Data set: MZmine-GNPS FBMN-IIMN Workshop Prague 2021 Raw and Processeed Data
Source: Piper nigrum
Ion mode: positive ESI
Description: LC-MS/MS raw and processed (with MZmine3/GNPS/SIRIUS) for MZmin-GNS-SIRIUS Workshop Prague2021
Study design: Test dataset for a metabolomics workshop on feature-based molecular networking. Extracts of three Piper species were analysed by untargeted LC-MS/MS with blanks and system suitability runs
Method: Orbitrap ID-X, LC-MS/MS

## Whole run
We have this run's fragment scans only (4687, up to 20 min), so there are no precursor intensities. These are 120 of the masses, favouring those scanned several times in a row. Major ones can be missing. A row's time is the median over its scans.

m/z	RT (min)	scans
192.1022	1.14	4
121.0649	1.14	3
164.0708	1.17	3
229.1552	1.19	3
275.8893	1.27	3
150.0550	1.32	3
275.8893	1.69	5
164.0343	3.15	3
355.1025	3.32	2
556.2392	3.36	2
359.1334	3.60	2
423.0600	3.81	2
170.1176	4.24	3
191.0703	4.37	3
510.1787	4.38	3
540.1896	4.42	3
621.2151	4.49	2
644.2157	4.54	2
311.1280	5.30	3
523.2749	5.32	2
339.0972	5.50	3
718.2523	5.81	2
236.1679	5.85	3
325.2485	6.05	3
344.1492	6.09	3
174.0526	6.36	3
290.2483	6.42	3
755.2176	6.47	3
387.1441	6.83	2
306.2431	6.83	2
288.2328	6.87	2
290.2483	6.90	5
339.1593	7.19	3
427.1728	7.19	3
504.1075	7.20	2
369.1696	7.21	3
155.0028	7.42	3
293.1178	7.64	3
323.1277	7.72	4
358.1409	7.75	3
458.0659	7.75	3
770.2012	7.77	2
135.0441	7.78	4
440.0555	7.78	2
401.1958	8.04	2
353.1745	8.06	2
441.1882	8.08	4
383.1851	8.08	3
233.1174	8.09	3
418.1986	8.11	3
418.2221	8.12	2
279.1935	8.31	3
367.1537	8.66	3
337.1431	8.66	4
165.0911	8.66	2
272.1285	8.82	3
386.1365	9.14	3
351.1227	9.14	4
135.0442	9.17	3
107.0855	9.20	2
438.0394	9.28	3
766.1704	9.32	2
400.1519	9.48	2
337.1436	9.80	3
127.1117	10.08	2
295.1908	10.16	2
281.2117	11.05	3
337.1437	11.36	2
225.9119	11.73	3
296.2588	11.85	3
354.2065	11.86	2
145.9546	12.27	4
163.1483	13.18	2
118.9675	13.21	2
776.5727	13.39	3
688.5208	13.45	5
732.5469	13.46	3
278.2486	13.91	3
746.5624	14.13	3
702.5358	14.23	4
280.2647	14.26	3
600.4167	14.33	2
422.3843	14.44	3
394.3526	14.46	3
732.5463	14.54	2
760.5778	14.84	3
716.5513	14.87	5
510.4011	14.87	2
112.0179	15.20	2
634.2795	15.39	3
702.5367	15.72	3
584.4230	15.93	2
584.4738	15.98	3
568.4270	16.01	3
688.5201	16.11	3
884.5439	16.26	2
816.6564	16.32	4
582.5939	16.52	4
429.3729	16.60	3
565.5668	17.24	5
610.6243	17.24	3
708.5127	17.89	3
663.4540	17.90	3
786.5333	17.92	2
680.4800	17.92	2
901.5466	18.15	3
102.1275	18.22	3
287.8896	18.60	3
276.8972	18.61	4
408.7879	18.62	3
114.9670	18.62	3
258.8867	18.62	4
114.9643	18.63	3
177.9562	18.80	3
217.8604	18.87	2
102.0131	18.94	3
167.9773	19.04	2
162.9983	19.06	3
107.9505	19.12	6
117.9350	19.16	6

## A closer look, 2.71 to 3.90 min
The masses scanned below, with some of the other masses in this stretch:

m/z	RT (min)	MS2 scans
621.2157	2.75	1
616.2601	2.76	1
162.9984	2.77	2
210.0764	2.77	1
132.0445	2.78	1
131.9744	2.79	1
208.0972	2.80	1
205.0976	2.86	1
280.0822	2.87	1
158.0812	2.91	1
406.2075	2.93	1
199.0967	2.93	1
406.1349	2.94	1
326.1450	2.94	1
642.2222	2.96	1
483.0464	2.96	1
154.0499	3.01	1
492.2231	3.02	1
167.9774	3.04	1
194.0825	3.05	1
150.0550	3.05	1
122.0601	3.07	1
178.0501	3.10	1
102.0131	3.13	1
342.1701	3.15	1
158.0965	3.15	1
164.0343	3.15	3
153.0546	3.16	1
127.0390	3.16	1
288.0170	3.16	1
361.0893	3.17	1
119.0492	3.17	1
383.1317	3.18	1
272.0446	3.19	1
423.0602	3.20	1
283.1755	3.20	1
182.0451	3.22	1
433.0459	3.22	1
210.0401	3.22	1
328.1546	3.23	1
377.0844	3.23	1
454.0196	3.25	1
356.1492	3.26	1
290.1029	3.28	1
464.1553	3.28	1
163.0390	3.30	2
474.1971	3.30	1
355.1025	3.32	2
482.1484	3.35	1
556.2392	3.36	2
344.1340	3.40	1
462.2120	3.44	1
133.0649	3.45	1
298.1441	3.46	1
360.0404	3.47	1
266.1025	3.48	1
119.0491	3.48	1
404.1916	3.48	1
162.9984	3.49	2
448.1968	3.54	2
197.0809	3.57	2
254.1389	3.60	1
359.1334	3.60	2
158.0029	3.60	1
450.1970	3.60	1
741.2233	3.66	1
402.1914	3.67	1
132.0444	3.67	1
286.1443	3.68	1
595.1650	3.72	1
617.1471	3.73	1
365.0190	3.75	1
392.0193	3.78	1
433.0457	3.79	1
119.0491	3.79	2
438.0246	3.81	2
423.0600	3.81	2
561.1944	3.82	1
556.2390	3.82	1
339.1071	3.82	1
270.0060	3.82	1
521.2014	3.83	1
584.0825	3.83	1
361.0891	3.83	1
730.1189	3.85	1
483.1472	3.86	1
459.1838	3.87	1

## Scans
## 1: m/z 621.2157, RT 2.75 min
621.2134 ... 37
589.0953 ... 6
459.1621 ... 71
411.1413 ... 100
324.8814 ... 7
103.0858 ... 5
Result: Ion formula probably C28H38NaO14+.
Assigned peaks:
- m/z 411.1413 C21H24NaO7+
- m/z 459.1621 C22H28NaO9+
- m/z 621.2134 C28H38NaO14+ precursor

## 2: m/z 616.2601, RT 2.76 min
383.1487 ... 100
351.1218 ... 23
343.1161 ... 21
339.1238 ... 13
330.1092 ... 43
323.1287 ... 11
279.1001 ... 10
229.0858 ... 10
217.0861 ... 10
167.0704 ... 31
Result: Ion formula probably C28H42NO14+. Another ion of the same compound would help confirm this. Much of the strong signal is not assigned to this ion.

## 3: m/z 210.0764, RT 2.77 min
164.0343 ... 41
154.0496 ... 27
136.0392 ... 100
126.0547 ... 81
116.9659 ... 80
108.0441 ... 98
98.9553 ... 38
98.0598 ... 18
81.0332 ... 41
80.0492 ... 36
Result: Ion C10H12NO4+, likely [M+H]+ of C10H11NO4; structure open.
Assigned peaks:
- m/z 80.0492 C5H6N+
- m/z 81.0332 C5H5O+
- m/z 98.0598 C5H8NO+
- m/z 108.0441 C6H6NO+
- m/z 126.0547 C6H8NO2+
- m/z 136.0392 C7H6NO2+
- m/z 154.0496 C7H8NO3+
- m/z 164.0343 C8H6NO3+

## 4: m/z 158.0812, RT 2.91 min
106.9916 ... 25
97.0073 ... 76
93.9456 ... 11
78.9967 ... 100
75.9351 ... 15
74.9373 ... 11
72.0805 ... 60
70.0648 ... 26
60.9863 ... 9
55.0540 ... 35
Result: Ion formula probably C7H12NO3+. The call may need more than this one scan. Much of the strong signal is not assigned to this ion.

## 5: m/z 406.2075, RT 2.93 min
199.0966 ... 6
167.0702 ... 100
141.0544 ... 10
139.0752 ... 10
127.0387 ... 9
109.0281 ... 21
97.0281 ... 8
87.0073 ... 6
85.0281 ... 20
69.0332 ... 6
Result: Ion C18H32NO9+, likely [M+NH4]+ of C18H28O9; structure open.
Assigned peaks:
- m/z 69.0332 C4H5O+
- m/z 85.0281 C4H5O2+
- m/z 87.0073 C3H3O3+
- m/z 97.0281 C5H5O2+
- m/z 109.0281 C6H5O2+
- m/z 127.0387 C6H7O3+
- m/z 139.0752 C8H11O2+
- m/z 141.0544 C7H9O3+
- m/z 167.0702 C9H11O3+
- m/z 199.0966 C10H15O4+

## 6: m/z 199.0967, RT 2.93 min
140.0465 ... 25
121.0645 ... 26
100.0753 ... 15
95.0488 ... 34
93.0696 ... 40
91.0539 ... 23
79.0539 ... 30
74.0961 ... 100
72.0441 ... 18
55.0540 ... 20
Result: Ion C10H15O4+, likely [M+H]+ of C10H14O4; structure open.
Assigned peaks:
- m/z 55.0540 C4H7+
- m/z 79.0539 C6H7+
- m/z 91.0539 C7H7+
- m/z 93.0696 C7H9+
- m/z 95.0488 C6H7O+
- m/z 121.0645 C8H9O+
- m/z 140.0465 C7H8O3+•

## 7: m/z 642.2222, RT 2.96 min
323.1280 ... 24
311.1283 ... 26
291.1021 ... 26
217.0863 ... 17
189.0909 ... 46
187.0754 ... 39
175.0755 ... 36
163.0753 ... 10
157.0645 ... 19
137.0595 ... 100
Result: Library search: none. No confident formula. Fragments with one fitting formula: 137.0595 C8H9O2+.

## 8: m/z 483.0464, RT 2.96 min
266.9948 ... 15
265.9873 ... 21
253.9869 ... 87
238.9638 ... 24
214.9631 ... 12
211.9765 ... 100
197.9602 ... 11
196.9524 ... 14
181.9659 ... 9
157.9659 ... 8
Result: Likely inorganic or metal-containing ion.

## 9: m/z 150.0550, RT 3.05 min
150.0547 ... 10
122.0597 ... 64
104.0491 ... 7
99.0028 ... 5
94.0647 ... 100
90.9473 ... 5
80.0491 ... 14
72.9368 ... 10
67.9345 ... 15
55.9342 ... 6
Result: Composition C8H8NO2+; not identified further. A better scan would help confirm this.
Assigned peaks:
- m/z 80.0491 C5H6N+
- m/z 94.0647 C6H8N+
- m/z 104.0491 C7H6N+
- m/z 122.0597 C7H8NO+
- m/z 150.0547 C8H8NO2+ precursor

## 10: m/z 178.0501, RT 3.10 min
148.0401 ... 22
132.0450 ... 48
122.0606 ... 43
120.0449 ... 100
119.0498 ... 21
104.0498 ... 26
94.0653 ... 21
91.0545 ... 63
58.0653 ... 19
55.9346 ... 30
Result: Ion formula probably C9H8NO3+. The call may need more than this one scan.
Assigned peaks:
- m/z 91.0545 C7H7+
- m/z 94.0653 C6H8N+
- m/z 104.0498 C7H6N+
- m/z 119.0498 C8H7O+
- m/z 120.0449 C7H6NO+
- m/z 122.0606 C7H8NO+
- m/z 132.0450 C8H6NO+

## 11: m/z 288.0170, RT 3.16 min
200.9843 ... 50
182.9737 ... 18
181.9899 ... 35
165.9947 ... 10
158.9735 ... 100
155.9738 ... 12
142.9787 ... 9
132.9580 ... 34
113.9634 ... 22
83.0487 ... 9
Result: Likely inorganic or metal-containing ion.

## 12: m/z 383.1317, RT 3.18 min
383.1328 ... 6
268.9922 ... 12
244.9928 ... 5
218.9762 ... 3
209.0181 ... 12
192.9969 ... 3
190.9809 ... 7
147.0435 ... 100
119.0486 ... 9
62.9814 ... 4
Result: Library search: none. Tentative formulas, best first: C16H24NaO9+, score 0.62. If right, neutral C16H24O9, [M+Na]+. Under C16H24NaO9+: assigned product ions: 190.9809 C5H3O8+, 147.0435 C9H7O2+, 119.0486 C8H7O+.

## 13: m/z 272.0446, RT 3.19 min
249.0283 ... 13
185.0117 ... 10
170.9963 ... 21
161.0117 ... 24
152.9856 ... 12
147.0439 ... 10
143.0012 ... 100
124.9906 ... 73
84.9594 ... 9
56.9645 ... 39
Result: Reads as calcium adduct ion (CaC9H14NO6+).

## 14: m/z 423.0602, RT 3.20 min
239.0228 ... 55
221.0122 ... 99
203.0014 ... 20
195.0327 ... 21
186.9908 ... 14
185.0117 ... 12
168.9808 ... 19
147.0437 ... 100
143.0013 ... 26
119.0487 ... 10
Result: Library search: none. Tentative formulas, best first: C16H15N4O8S+, score 0.22.

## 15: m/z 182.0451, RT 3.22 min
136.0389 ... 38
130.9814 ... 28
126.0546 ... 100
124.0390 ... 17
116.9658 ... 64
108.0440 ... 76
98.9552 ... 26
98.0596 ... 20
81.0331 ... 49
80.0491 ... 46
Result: Ion C8H8NO4+, likely [M+H]+ of C8H7NO4; structure open.
Assigned peaks:
- m/z 80.0491 C5H6N+
- m/z 81.0331 C5H5O+
- m/z 98.0596 C5H8NO+
- m/z 108.0440 C6H6NO+
- m/z 124.0390 C6H6NO2+
- m/z 126.0546 C6H8NO2+
- m/z 136.0389 C7H6NO2+
Chance of each structure for C8H7NO4 [M+H]+:
- O=C1Nc2ccc(O)cc2OC1O (0.23)
- other (0.77)

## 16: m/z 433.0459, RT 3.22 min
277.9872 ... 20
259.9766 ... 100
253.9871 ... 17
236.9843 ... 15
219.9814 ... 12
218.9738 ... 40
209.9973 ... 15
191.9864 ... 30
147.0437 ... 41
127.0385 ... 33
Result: Likely metal adduct ion.

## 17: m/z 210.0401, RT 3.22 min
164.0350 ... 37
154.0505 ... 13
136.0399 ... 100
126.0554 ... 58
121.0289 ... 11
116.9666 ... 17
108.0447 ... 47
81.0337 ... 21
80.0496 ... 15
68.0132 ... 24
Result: Ion C9H8NO5+, likely [M+H]+ of C9H7NO5; structure open.
Assigned peaks:
- m/z 68.0132 C3H2NO+
- m/z 80.0496 C5H6N+
- m/z 81.0337 C5H5O+
- m/z 108.0447 C6H6NO+
- m/z 121.0289 C7H5O2+
- m/z 126.0554 C6H8NO2+
- m/z 136.0399 C7H6NO2+

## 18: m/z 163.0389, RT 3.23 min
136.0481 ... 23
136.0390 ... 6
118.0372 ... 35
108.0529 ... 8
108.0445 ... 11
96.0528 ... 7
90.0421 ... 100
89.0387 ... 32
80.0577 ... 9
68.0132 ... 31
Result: Ion formula probably C9H7O3+. Possibly formed in the source. Much of the strong signal is not assigned to this ion.

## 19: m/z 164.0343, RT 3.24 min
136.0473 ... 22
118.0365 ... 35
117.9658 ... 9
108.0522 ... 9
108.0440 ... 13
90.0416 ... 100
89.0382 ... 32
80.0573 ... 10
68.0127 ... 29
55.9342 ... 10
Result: Appears at about the same time as scan 15, and together they fit one molecule, C8H7NO4, as [M+H]+ there and [M+H-H2O]+ here. That would make the ion C8H6NO3+.

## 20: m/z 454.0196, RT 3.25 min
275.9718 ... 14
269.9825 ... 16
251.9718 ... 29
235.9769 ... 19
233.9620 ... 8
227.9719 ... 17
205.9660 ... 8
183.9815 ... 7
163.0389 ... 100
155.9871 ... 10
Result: Reads as calcium adduct ion (CaC12H18N2O12S+).

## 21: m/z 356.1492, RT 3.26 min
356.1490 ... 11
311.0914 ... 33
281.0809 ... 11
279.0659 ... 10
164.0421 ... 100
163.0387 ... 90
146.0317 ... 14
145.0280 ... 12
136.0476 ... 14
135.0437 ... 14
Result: Ion formula probably C20H22NO5+.
Assigned peaks:
- m/z 135.0437 C8H7O2+
- m/z 145.0280 C9H5O2+
- m/z 163.0387 C9H7O3+
- m/z 281.0809 C17H13O4+
- m/z 311.0914 C18H15O5+
- m/z 356.1490 C20H22NO5+ precursor

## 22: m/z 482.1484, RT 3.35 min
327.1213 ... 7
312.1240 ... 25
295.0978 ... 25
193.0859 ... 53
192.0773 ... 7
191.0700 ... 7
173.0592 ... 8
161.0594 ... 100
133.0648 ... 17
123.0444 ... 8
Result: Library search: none. Tentative formulas, best first: C22H28NO9S+, score 0.68. Under C22H28NO9S+: fragment formulas: 327.1213 C19H19O5+, 295.0978 C15H19O4S+, 193.0859 C11H13O3+, 191.0700 C11H11O3+, 173.0592 C11H9O2+, 161.0594 C10H9O2+, 133.0648 C9H9O+, 123.0444 C7H7O2+.

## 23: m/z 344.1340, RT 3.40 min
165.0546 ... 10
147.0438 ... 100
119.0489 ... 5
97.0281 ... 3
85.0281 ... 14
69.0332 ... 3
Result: [M+NH4]+ of C15H18O8; a weak lead is Coumaroyl Hexoside, O=C(C=Cc1ccc(O)cc1)OC1OC(CO)C(O)C(O)C1O or something close to it. Class: Cinnamic acids and derivatives.
Assigned peaks:
- m/z 85.0281 C4H5O2+
- m/z 119.0489 C8H7O+
- m/z 147.0438 C9H7O2+
- m/z 165.0546 C9H9O3+

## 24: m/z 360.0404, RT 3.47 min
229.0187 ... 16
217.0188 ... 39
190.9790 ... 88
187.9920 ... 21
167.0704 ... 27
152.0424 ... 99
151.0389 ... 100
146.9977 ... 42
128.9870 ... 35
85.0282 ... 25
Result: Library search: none. No confident formula. Fragments with one fitting formula: 167.0704 C9H11O3+, 85.0282 C4H5O2+.

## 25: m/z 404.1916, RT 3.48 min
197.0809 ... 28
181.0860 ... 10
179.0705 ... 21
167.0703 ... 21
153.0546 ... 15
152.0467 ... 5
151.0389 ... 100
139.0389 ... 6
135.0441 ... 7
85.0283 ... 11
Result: Ion formula probably C18H30NO9+.
Assigned peaks:
- m/z 85.0283 C4H5O2+
- m/z 135.0441 C8H7O2+
- m/z 139.0389 C7H7O3+
- m/z 151.0389 C8H7O3+
- m/z 153.0546 C8H9O3+
- m/z 167.0703 C9H11O3+
- m/z 179.0705 C10H11O3+
- m/z 181.0860 C10H13O3+
- m/z 197.0809 C10H13O4+

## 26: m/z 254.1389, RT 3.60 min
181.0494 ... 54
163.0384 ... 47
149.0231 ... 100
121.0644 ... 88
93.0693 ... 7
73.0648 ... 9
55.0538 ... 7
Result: Ion formula probably C13H20NO4+. Much of the strong signal is not assigned to this ion.

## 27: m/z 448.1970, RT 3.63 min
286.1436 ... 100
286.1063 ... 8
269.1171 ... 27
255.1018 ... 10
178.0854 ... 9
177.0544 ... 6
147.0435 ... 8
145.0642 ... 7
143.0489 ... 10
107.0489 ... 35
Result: [M+H]+ of C23H29NO8; a weak lead is COc1cc2c(cc1O)C(Cc1ccc(OC3OC(CO)C(O)C(O)C3O)cc1)NCC2 or something close to it. Class: Isoquinolines and derivatives.
Assigned peaks:
- m/z 107.0489 C7H7O+
- m/z 143.0489 C10H7O+
- m/z 145.0642 C10H9O+
- m/z 147.0435 C9H7O2+
- m/z 177.0544 C10H9O3+
- m/z 178.0854 C10H12NO2+
- m/z 255.1018 C16H15O3+
- m/z 269.1171 C17H17O3+
- m/z 286.1063 C16H16NO4+
- m/z 286.1436 C17H20NO3+

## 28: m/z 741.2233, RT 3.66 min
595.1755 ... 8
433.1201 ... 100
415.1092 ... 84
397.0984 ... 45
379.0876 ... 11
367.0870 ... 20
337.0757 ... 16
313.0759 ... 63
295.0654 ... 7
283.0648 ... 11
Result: Composition C33H41O19+; not identified further.

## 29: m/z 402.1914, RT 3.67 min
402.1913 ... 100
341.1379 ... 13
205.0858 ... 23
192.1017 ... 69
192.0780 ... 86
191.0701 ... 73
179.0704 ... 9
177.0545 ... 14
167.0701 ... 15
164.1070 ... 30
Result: Ion C22H28NO6+, likely [M+H]+ of C22H27NO6; structure open.
Assigned peaks:
- m/z 164.1070 C10H14NO+
- m/z 167.0701 C9H11O3+
- m/z 177.0545 C10H9O3+
- m/z 179.0704 C10H11O3+
- m/z 191.0701 C11H11O3+
- m/z 192.0780 C11H12O3+•
- m/z 192.1017 C11H14NO2+
- m/z 205.0858 C12H13O3+
- m/z 341.1379 C20H21O5+
- m/z 402.1913 C22H28NO6+ precursor

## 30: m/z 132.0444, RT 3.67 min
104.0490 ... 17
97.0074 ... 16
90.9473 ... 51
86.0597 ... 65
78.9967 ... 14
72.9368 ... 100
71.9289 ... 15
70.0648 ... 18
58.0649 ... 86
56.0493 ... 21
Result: Composition C8H6NO+; not identified further. Another ion of the same compound would help confirm this. Much of the strong signal is not assigned to this ion.

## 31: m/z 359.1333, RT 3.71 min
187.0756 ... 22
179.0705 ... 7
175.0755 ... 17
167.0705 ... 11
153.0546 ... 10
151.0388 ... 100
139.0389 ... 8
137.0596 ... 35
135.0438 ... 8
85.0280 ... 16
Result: Ion formula probably C16H23O9+.
Assigned peaks:
- m/z 85.0280 C4H5O2+
- m/z 135.0438 C8H7O2+
- m/z 137.0596 C8H9O2+
- m/z 139.0389 C7H7O3+
- m/z 151.0388 C8H7O3+
- m/z 153.0546 C8H9O3+
- m/z 167.0705 C9H11O3+
- m/z 175.0755 C11H11O2+
- m/z 179.0705 C10H11O3+
- m/z 187.0756 C12H11O2+

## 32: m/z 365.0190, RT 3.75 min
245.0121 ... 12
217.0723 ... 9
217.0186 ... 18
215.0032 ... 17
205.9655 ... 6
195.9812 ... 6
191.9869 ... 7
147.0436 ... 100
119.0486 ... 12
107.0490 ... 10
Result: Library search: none. Tentative formulas, best first: C13H9N4O7S+, score 0.60. If right, neutral C13H8N4O7S, [M+H]+. Under C13H9N4O7S+: assigned ions: 217.0723 C10H9N4O2+, 147.0436 C9H7O2+.

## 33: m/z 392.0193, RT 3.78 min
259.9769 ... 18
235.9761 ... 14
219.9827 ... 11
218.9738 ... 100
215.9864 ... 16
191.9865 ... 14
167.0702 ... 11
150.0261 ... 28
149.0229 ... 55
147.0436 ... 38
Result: Likely inorganic or metal-containing ion.

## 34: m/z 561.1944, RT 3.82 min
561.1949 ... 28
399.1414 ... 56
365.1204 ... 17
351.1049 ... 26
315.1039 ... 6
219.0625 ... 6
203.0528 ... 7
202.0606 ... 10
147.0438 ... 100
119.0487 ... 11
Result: [M+Na]+ of C26H34O12; a weak lead is COc1cc(C(O)C(CO)Oc2ccc(C=CCOC3OC(CO)C(O)C(O)C3O)cc2OC)ccc1O or something close to it.
Assigned peaks:
- m/z 119.0487 C8H7O+
- m/z 147.0438 C9H7O2+
- m/z 203.0528 C6H12NaO6+
- m/z 219.0625 C10H12NaO4+
- m/z 315.1039 C12H20NaO8+
- m/z 561.1949 C26H34NaO12+ precursor

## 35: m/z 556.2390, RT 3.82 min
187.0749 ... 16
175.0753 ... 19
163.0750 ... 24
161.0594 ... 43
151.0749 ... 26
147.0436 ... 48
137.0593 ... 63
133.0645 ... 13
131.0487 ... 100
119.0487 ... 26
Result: Elutes with scan 34, and together they fit one molecule, C26H34O12, as [M+Na]+ there and [M+NH4]+ here. Going by this scan only: [M+NH4]+ of C26H34O12; a weak lead is COc1cc(C(OC2OC(CO)C(O)C(O)C2O)C(CO)Oc2ccc(C=CCO)cc2OC)ccc1O or something close to it.
Assigned peaks:
- m/z 119.0487 C8H7O+
- m/z 131.0487 C9H7O+
- m/z 133.0645 C9H9O+
- m/z 137.0593 C8H9O2+
- m/z 147.0436 C9H7O2+
- m/z 151.0749 C9H11O2+
- m/z 161.0594 C10H9O2+
- m/z 163.0750 C10H11O2+
- m/z 175.0753 C11H11O2+
- m/z 187.0749 C12H11O2+

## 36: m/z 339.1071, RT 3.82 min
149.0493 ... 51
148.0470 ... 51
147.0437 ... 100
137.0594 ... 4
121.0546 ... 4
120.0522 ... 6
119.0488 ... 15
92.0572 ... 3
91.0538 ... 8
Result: Ion C16H19O8+, likely [M+H]+ of C16H18O8; structure open.
Assigned peaks:
- m/z 91.0538 C7H7+
- m/z 119.0488 C8H7O+
- m/z 137.0594 C8H9O2+
- m/z 147.0437 C9H7O2+

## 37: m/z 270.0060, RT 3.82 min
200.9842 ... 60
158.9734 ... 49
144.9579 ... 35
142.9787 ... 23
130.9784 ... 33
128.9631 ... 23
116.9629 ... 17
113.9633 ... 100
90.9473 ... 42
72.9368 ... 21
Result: Likely inorganic or metal-containing ion.

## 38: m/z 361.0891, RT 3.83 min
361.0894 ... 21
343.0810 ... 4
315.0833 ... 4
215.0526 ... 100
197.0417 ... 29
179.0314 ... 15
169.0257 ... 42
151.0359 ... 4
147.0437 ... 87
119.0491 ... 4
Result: Elutes with scan 36, and the two masses fit one molecule, C16H18O8, as [M+H]+ there and [M+Na]+ here. [M+Na]+ of 1,3,4-trihydroxy-5-[(E)-3-(4-hydroxyphenyl)prop-2-enoyl]oxycyclohexane-1-carboxylic acid (C16H18O8); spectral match. O=C(C=Cc1ccc(O)cc1)OC1CC(O)(C(=O)O)CC(O)C1O. (Organic oxygen compounds / Organooxygen compounds).
Assigned peaks:
- m/z 119.0491 C8H7O+ (piece *C=Cc1ccc(O)cc1)
- m/z 147.0437 C9H7O2+ coumaroyl acylium
- m/z 169.0257 C9H6NaO2+
- m/z 179.0314 C7H8NaO4+
- m/z 197.0417 C7H10NaO5+
- m/z 215.0526 C7H12NaO6+
- m/z 315.0833 C15H16NaO6+
- m/z 361.0894 C16H18NaO8+ precursor

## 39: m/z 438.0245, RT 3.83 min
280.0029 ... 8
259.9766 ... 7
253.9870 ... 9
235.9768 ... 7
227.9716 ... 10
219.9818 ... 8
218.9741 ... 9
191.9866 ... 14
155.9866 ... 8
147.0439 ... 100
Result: Likely inorganic or metal-containing ion.

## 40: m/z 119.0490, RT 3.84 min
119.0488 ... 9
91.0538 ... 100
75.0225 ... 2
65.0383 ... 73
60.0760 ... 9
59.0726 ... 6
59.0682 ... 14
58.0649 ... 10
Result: Composition C8H7O+; not identified further.
Assigned peaks:
- m/z 65.0383 C5H5+
- m/z 91.0538 C7H7+
- m/z 119.0488 C8H7O+ precursor

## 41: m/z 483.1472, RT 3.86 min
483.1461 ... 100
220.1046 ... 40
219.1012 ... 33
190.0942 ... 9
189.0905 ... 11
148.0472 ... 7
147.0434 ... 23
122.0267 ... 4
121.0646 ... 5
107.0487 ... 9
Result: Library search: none. No confident formula. Fragments with one fitting formula: 121.0646 C8H9O+, 107.0487 C7H7O+.

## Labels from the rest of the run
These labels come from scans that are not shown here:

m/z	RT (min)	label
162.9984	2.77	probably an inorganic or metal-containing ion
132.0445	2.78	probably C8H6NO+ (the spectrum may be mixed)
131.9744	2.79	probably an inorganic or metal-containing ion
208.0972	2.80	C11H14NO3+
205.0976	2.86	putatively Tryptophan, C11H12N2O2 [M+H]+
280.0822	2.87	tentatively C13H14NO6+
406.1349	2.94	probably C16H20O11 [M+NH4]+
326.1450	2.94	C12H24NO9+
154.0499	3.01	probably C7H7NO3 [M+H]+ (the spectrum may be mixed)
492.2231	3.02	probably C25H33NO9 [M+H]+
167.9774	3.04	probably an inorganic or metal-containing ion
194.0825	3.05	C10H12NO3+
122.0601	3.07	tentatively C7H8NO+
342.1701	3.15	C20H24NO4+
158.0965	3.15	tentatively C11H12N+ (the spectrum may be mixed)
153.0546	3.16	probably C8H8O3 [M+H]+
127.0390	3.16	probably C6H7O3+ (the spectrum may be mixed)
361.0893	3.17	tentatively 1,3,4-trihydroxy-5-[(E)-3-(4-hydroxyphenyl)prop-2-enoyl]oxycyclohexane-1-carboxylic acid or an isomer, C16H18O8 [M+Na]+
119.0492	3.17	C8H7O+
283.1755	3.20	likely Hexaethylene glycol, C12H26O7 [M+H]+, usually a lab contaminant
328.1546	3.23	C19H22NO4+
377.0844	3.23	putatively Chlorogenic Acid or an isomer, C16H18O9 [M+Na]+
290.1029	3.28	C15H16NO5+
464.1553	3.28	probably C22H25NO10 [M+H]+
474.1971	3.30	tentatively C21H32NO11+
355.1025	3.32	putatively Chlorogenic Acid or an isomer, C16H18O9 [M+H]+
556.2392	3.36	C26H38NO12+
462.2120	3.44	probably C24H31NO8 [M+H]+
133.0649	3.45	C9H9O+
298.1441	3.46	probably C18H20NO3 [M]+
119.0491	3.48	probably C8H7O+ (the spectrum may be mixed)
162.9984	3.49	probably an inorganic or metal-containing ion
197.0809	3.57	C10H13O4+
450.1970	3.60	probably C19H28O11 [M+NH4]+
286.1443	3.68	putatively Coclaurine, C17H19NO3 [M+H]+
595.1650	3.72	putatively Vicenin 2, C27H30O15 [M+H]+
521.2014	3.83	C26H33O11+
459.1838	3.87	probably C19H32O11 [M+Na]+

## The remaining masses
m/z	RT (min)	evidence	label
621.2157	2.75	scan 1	tentatively C28H38NaO14+
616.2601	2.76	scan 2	tentatively C28H42NO14+ (the spectrum may be mixed)
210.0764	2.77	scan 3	probably C10H11NO4 [M+H]+
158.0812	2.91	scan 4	tentatively C7H12NO3+ (the spectrum may be mixed)
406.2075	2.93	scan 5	probably C18H28O9 [M+NH4]+
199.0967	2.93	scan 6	probably C10H14O4 [M+H]+
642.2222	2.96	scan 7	no label
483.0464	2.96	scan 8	probably an inorganic or metal-containing ion
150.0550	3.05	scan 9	probably C8H8NO2+
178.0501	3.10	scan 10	tentatively C9H8NO3+
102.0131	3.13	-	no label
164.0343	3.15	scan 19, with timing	probably [M+H-H2O]+ of the molecule that gives 182.0451 (C8H7NO4)
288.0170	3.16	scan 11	probably an inorganic or metal-containing ion
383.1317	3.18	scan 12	no label
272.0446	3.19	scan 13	probably a calcium adduct ion
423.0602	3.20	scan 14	no label
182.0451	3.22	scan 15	probably C8H7NO4 [M+H]+
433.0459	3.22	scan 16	probably a metal adduct ion
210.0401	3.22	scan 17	probably C9H7NO5 [M+H]+
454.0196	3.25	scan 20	probably a calcium adduct ion
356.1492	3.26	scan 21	tentatively C20H22NO5+
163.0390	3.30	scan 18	tentatively C9H7O3+ (the spectrum may be mixed)
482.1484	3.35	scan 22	no label
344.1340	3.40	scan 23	tentatively Coumaroyl Hexoside or an isomer, C15H18O8 [M+NH4]+
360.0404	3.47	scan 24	no label
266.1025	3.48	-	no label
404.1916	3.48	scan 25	tentatively C18H30NO9+
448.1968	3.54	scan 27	tentatively COc1cc2c(cc1O)C(Cc1ccc(OC3OC(CO)C(O)C(O)C3O)cc1)NCC2 or an isomer, C23H29NO8 [M+H]+
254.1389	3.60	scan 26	tentatively C13H20NO4+ (the spectrum may be mixed)
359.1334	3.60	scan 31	tentatively C16H23O9+
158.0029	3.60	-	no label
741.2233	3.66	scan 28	probably C33H41O19+
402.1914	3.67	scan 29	probably C22H27NO6 [M+H]+
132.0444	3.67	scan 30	probably C8H6NO+ (the spectrum may be mixed)
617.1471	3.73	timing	probably [M+Na]+ of the molecule that gives 595.1650 (putatively Vicenin 2)
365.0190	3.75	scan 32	no label
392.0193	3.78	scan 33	probably an inorganic or metal-containing ion
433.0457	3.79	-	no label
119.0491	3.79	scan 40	C8H7O+
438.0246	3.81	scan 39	probably an inorganic or metal-containing ion
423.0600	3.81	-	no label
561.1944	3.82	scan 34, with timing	tentatively COc1cc(C(O)C(CO)Oc2ccc(C=CCOC3OC(CO)C(O)C(O)C3O)cc2OC)ccc1O or an isomer, C26H34O12 [M+Na]+, though it may just be [M+Na]+ of the molecule that gives 556.2390 (C26H34O12)
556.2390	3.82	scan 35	tentatively COc1cc(C(OC2OC(CO)C(O)C(O)C2O)C(CO)Oc2ccc(C=CCO)cc2OC)ccc1O or an isomer, C26H34O12 [M+NH4]+
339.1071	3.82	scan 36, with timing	probably [M+H]+ of the molecule that gives 361.0891 (C16H18O8)
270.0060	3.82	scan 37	probably an inorganic or metal-containing ion
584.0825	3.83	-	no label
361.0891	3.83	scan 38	putatively 1,3,4-trihydroxy-5-[(E)-3-(4-hydroxyphenyl)prop-2-enoyl]oxycyclohexane-1-carboxylic acid, C16H18O8 [M+Na]+
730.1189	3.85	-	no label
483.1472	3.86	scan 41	no label

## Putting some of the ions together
- At 3.22 min, 2 masses probably come from one molecule, C8H7NO4: 182.0451 [M+H]+ and 164.0343 [M+H-H2O]+.
- At 3.72 min, 2 masses probably come from one molecule, putatively Vicenin 2 (C27H30O15): 595.1650 [M+H]+ and 617.1471 [M+Na]+.
- At 3.83 min, 2 masses probably come from one molecule, putatively 1,3,4-trihydroxy-5-[(E)-3-(4-hydroxyphenyl)prop-2-enoyl]oxycyclohexane-1-carboxylic acid (C16H18O8): 361.0891 [M+Na]+ and 339.1071 [M+H]+.